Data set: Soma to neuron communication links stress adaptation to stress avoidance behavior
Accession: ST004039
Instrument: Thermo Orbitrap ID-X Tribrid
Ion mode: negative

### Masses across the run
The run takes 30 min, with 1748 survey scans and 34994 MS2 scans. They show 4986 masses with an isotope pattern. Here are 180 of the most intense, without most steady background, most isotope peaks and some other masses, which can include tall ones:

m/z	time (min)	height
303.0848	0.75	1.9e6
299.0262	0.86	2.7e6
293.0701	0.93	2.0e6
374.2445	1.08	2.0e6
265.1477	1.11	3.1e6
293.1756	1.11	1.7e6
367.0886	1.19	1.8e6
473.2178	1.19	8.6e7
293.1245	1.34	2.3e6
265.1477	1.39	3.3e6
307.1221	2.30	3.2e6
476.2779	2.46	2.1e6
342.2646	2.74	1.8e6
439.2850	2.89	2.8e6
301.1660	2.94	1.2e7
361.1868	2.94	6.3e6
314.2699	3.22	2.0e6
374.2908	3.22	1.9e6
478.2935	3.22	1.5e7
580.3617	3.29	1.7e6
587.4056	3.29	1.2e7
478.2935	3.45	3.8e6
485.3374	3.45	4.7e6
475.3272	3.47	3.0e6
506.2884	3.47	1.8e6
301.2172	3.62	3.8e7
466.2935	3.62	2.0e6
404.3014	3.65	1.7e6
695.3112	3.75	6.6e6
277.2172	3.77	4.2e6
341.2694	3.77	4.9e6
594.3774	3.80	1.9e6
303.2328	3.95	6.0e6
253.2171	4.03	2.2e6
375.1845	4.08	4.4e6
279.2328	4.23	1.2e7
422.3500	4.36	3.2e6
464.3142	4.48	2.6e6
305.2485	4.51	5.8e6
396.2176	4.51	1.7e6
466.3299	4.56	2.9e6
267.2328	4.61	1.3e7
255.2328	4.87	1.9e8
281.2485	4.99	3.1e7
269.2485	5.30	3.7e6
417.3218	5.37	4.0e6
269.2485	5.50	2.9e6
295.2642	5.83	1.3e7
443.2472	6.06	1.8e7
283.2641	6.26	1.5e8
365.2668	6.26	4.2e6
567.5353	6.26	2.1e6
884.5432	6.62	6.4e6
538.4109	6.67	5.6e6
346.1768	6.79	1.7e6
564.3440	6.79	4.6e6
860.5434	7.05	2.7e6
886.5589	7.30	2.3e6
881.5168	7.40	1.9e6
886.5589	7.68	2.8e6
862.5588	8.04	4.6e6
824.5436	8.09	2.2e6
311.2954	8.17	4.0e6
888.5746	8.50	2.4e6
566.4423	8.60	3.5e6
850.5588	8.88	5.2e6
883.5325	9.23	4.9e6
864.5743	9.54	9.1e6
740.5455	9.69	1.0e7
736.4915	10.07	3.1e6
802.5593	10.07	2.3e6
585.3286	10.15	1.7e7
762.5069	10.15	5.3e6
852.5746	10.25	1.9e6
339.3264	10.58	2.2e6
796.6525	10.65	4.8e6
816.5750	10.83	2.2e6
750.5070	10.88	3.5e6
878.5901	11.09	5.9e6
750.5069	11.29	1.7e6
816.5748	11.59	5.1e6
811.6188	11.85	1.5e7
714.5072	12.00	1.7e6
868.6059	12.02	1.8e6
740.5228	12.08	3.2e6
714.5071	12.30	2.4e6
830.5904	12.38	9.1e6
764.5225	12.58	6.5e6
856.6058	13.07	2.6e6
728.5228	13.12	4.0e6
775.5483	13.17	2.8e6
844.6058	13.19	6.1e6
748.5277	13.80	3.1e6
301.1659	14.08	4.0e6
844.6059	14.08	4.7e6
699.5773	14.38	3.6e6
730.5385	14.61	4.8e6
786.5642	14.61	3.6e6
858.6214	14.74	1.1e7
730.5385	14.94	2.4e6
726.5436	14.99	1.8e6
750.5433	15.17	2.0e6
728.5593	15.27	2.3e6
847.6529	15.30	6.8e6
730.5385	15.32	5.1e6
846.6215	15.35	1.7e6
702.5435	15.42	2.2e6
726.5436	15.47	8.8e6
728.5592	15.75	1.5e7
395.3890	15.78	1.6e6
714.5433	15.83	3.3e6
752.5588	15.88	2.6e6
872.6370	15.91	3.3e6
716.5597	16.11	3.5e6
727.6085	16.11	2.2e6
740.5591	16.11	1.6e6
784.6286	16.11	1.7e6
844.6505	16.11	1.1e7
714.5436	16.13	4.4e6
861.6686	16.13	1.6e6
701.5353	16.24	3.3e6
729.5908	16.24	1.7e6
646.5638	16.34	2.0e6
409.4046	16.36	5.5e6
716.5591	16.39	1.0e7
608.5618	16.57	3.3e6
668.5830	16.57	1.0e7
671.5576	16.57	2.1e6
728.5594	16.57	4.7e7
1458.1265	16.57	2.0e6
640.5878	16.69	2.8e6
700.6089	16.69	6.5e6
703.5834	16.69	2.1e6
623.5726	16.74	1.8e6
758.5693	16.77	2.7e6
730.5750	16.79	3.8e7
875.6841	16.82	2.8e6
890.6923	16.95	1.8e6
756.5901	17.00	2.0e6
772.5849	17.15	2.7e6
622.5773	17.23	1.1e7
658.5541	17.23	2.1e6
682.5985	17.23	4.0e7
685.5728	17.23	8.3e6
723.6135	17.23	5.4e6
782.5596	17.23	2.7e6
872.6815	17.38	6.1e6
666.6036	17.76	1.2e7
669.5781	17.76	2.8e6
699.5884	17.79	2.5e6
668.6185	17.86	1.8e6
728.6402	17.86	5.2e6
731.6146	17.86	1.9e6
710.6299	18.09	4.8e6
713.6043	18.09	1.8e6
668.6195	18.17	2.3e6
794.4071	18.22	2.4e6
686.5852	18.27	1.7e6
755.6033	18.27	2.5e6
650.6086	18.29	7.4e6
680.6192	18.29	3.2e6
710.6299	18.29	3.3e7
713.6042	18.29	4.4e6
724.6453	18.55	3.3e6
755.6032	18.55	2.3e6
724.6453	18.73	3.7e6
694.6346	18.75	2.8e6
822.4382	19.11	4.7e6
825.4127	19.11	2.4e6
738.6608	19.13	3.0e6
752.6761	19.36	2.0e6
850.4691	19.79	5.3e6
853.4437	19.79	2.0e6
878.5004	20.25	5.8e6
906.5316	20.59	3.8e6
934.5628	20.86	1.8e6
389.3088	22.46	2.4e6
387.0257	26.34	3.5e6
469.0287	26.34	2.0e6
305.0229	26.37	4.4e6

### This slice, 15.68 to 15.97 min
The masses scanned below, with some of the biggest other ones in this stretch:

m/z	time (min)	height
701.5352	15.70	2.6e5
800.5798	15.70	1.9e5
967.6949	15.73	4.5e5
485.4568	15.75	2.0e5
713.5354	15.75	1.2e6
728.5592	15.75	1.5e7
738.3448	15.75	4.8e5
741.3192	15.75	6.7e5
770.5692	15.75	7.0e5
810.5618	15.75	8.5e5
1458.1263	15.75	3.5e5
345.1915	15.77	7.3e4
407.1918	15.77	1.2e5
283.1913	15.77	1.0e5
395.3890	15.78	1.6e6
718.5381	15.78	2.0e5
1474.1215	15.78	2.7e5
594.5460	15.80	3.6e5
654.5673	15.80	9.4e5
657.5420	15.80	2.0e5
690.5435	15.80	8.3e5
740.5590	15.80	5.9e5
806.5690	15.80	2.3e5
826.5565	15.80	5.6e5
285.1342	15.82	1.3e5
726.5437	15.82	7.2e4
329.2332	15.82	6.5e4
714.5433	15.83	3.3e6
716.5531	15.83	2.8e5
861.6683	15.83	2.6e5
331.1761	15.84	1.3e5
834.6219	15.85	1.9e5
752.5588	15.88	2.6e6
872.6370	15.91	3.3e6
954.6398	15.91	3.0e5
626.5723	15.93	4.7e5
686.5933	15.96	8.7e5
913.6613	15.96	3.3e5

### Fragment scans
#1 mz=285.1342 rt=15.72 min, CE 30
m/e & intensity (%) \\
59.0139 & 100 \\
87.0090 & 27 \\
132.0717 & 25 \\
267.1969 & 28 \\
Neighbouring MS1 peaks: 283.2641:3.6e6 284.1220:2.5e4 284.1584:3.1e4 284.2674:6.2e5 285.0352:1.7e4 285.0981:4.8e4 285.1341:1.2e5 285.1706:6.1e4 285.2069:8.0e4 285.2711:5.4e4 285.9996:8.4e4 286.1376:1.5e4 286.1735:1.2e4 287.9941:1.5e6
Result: Ion formula C14H21O6-; adduct and structure open. (p = 0.90).
Assigned peaks:
  59.0139 C2H3O2-
  87.0090 C3H3O3- (loss of C11H18O3)

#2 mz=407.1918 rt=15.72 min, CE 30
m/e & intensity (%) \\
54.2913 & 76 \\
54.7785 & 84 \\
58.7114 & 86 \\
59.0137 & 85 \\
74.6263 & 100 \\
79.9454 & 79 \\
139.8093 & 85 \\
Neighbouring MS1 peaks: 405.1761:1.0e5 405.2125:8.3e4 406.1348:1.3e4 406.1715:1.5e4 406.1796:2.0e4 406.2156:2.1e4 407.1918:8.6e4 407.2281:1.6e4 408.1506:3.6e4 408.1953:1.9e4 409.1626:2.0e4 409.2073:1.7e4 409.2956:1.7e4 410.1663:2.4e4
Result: Ion formula C18H31O10-; adduct and structure open. This scan alone may not settle the call. Some main peaks are unassigned, so the spectrum may be mixed.

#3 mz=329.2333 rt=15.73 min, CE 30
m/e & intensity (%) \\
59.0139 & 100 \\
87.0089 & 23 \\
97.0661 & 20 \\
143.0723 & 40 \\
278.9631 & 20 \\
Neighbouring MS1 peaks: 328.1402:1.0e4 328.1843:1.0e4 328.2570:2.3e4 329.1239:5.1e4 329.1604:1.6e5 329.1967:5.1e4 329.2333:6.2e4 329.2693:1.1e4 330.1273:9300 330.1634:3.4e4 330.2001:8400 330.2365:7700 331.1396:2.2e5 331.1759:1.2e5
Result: Tentative composition C18H33O5-. This scan alone may not settle the call. (p = 0.84) The spectrum may be mixed.
Assigned peaks:
  59.0139 C2H3O2-
  87.0089 C3H3O3-
  97.0661 C6H9O-
  143.0723 C7H11O3- (loss of C11H22O2)

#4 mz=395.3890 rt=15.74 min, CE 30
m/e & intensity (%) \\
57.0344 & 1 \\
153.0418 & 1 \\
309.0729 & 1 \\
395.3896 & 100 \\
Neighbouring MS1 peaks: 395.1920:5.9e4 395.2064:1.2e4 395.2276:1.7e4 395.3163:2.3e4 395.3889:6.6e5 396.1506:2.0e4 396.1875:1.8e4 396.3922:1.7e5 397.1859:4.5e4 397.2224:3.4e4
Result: Tentative composition C26H51O2-.

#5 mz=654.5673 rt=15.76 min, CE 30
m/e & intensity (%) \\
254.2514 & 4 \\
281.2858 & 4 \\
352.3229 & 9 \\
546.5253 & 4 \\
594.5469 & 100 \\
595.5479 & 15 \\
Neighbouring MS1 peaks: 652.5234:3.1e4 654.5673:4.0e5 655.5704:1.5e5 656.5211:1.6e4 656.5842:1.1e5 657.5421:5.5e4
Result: [M+CH3COO]- of Cer 37:1;O3, C37H73NO4. (p = 0.95).
Assigned peaks:
  281.2858 C19H37O-
  352.3229 C22H42NO2-
  546.5253 C36H68NO2- (loss of C3H8O4)
  594.5469 C37H72NO4- (loss of C2H4O2)

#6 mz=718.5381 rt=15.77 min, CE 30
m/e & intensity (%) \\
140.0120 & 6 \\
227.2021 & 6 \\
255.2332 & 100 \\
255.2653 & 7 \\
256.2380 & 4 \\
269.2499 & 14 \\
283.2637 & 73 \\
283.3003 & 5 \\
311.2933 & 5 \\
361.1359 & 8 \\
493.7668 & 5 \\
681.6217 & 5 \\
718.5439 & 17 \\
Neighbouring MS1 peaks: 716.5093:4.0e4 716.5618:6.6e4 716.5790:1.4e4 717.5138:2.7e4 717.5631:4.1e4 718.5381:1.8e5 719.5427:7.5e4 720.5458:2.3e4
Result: Fragments are those of a phosphatidylethanolamine. Mass fits PE 16:0_18:0, C39H78NO8P, as [M-H]-.
Assigned peaks:
  140.0120 C2H7NO4P-
  227.2021 C14H27O2-
  255.2332 C16H31O2-
  283.2637 C18H35O2-
  283.3003 C19H39O-
  718.5439 precursor

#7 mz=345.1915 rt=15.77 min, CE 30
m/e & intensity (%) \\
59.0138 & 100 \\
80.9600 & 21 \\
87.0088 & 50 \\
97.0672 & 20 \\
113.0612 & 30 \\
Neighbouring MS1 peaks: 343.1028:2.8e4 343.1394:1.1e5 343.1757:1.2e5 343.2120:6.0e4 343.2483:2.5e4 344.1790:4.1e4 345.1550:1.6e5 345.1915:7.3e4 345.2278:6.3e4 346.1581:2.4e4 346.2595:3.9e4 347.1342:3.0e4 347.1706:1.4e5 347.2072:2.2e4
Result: Ion formula C17H29O7-; adduct and structure open. (p = 0.97).
Assigned peaks:
  59.0138 C2H3O2-
  87.0088 C3H3O3-
  113.0612 C6H9O2-

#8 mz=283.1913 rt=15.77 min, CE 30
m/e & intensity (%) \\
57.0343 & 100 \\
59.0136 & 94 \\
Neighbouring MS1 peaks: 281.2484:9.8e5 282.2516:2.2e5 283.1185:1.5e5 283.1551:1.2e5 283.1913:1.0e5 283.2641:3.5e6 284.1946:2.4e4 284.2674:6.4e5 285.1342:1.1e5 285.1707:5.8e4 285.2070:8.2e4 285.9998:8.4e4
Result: Ion formula C16H27O4-; adduct and structure open. (p = 0.94).
Assigned peaks:
  57.0343 C3H5O-
  59.0136 C2H3O2-

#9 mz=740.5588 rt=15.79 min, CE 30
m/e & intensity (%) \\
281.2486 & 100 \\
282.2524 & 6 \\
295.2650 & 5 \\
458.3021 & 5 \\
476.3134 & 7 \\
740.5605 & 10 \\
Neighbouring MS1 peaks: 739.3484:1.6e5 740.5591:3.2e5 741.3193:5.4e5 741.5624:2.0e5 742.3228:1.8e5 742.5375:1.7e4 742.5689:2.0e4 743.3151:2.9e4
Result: Tentative composition C42H79NO7P-.
Assigned peaks:
  281.2486 C18H33O2-
  295.2650 C19H35O2-
  476.3134 C24H47NO6P-
  740.5605 precursor

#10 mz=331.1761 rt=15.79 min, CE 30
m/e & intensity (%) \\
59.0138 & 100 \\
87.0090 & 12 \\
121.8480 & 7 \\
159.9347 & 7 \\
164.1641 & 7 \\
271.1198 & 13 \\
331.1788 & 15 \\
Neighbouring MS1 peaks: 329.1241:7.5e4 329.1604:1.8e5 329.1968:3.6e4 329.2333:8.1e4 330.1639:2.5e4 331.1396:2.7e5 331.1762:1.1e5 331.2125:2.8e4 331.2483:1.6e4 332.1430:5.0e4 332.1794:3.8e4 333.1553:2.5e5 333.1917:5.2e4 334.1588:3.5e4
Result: Ion formula C16H27O7-; adduct and structure open. (p = 0.98).
Assigned peaks:
  59.0138 C2H3O2-
  87.0090 C3H3O3-
  331.1788 precursor

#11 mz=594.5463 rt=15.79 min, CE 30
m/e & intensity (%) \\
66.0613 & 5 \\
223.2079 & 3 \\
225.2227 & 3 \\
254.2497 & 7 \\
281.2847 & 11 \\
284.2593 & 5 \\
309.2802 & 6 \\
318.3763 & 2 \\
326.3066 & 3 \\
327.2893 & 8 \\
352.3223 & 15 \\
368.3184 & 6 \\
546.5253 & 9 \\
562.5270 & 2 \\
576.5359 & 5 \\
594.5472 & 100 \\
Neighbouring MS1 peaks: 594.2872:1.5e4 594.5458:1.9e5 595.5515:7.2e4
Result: Elutes with scan 5, and together they fit one molecule, C37H73NO4, as [M+CH3COO]- there and [M-H]- here. [M-H]- of Cer 37:1;O3, C37H73NO4. (p = 0.90).
Assigned peaks:
  225.2227 C15H29O-
  254.2497 C16H32NO-
  281.2847 C19H37O-
  284.2593 C17H34NO2-
  309.2802 C20H37O2-
  326.3066 C20H40NO2-
  352.3223 C22H42NO2-
  546.5253 C36H68NO2- (loss of CH4O2)
  576.5359 C37H70NO3- (loss of H2O)
  594.5472 precursor

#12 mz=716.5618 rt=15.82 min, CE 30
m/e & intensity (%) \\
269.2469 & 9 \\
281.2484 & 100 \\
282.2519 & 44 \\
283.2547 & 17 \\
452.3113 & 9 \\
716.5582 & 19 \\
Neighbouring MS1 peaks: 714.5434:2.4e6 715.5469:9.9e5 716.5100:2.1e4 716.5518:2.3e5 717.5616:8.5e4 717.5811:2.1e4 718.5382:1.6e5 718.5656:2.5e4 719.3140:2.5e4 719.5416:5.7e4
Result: Likely formula C40H80NO7P ([M-H]-, ion C40H79NO7P-). (p = 0.98). Likely class: Glycerophospholipids.
Assigned peaks:
  281.2484 C18H33O2-
  716.5582 precursor

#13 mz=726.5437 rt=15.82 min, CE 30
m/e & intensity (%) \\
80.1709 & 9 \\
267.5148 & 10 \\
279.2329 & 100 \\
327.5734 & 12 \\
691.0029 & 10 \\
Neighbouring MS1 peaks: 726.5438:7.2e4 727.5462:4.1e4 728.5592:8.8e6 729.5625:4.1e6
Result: Likely formula C41H78NO7P ([M-H]-, ion C41H77NO7P-). (p = 0.87). Likely class: Glycerophospholipids. This scan alone may not settle the call.
Assigned peaks:
  279.2329 C18H31O2-

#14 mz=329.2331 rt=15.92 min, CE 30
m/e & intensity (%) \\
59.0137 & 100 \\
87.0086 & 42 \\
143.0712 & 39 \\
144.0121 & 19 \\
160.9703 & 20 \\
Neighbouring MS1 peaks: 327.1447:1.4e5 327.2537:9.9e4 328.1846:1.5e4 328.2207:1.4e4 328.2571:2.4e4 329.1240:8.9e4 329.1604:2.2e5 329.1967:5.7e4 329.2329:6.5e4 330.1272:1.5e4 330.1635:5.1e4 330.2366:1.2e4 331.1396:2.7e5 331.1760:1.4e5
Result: Ion formula C18H33O5-; adduct and structure open. (p = 0.90).
Assigned peaks:
  59.0137 C2H3O2-
  87.0086 C3H3O3-
  143.0712 C7H11O3- (loss of C11H22O2)

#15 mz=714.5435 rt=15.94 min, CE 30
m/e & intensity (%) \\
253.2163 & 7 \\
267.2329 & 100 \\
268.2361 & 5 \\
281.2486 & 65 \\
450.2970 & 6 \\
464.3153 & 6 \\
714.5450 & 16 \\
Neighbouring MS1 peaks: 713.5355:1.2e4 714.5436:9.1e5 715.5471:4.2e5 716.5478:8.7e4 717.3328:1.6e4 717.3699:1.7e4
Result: Likely formula C40H78NO7P ([M-H]-, ion C40H77NO7P-). (p = 0.99). Likely class: Glycerophospholipids.
Assigned peaks:
  253.2163 C16H29O2-
  267.2329 C17H31O2-
  281.2486 C18H33O2-
  464.3153 C23H47NO6P-
  714.5450 precursor

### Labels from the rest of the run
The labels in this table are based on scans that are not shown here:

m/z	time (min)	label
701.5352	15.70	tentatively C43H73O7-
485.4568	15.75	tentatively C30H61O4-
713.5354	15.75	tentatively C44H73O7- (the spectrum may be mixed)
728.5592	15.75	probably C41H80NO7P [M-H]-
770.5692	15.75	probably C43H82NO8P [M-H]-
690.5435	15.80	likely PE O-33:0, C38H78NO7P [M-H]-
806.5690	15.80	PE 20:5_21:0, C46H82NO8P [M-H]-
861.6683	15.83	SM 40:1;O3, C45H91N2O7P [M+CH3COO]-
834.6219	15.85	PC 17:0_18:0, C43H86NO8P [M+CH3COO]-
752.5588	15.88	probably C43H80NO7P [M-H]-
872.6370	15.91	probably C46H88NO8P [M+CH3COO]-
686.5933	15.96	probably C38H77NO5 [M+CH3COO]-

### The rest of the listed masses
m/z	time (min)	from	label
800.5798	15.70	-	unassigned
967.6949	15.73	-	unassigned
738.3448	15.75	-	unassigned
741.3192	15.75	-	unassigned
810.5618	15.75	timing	probably [M-H+CH3COONa]- of the molecule that gives 728.5592 (C41H80NO7P)
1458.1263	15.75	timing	probably [2M-H]- of the molecule that gives 728.5592 (C41H80NO7P)
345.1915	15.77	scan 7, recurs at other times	C17H29O7- (perhaps background, or a peak's tail)
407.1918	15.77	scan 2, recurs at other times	probably C18H31O10- (the spectrum may be mixed) (perhaps background, or a peak's tail)
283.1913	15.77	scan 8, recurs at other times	C16H27O4- (perhaps background, or a peak's tail)
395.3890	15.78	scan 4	tentatively C26H51O2-
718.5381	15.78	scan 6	PE 16:0_18:0, C39H78NO8P [M-H]-
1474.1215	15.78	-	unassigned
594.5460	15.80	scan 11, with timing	probably [M-H]- of the molecule that gives 654.5673 (Cer 37:1;O3)
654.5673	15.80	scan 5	Cer 37:1;O3, C37H73NO4 [M+CH3COO]-
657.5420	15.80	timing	probably [M+NO3]- of the molecule that gives 654.5673 (Cer 37:1;O3)
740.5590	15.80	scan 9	tentatively C42H79NO7P-
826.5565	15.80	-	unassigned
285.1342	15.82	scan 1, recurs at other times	C14H21O6- (perhaps background, or a peak's tail)
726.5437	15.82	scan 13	probably C41H78NO7P [M-H]-
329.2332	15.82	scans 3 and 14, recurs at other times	tentatively C18H33O5- (the spectrum may be mixed) (perhaps background, or a peak's tail)
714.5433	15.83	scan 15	probably C40H78NO7P [M-H]-
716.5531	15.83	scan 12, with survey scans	probably an isotope peak of 714.5433, and not the ion that its scan alone suggests
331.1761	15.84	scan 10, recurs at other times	C16H27O7- (perhaps background, or a peak's tail)
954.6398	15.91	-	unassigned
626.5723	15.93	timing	probably [M-H]- of the molecule that gives 686.5933 (C38H77NO5)
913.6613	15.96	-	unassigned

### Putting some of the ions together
- At 15.75 min, 3 masses probably come from one molecule, C41H80NO7P: 728.5592 [M-H]-, 810.5618 [M-H+CH3COONa]- and 1458.1263 [2M-H]-.
- At 15.80 min, 3 masses probably come from one molecule, Cer 37:1;O3 (C37H73NO4): 654.5673 [M+CH3COO]-, 594.5460 [M-H]- and 657.5420 [M+NO3]-.
- At 15.96 min, 2 masses probably come from one molecule, C38H77NO5: 686.5933 [M+CH3COO]- and 626.5723 [M-H]-.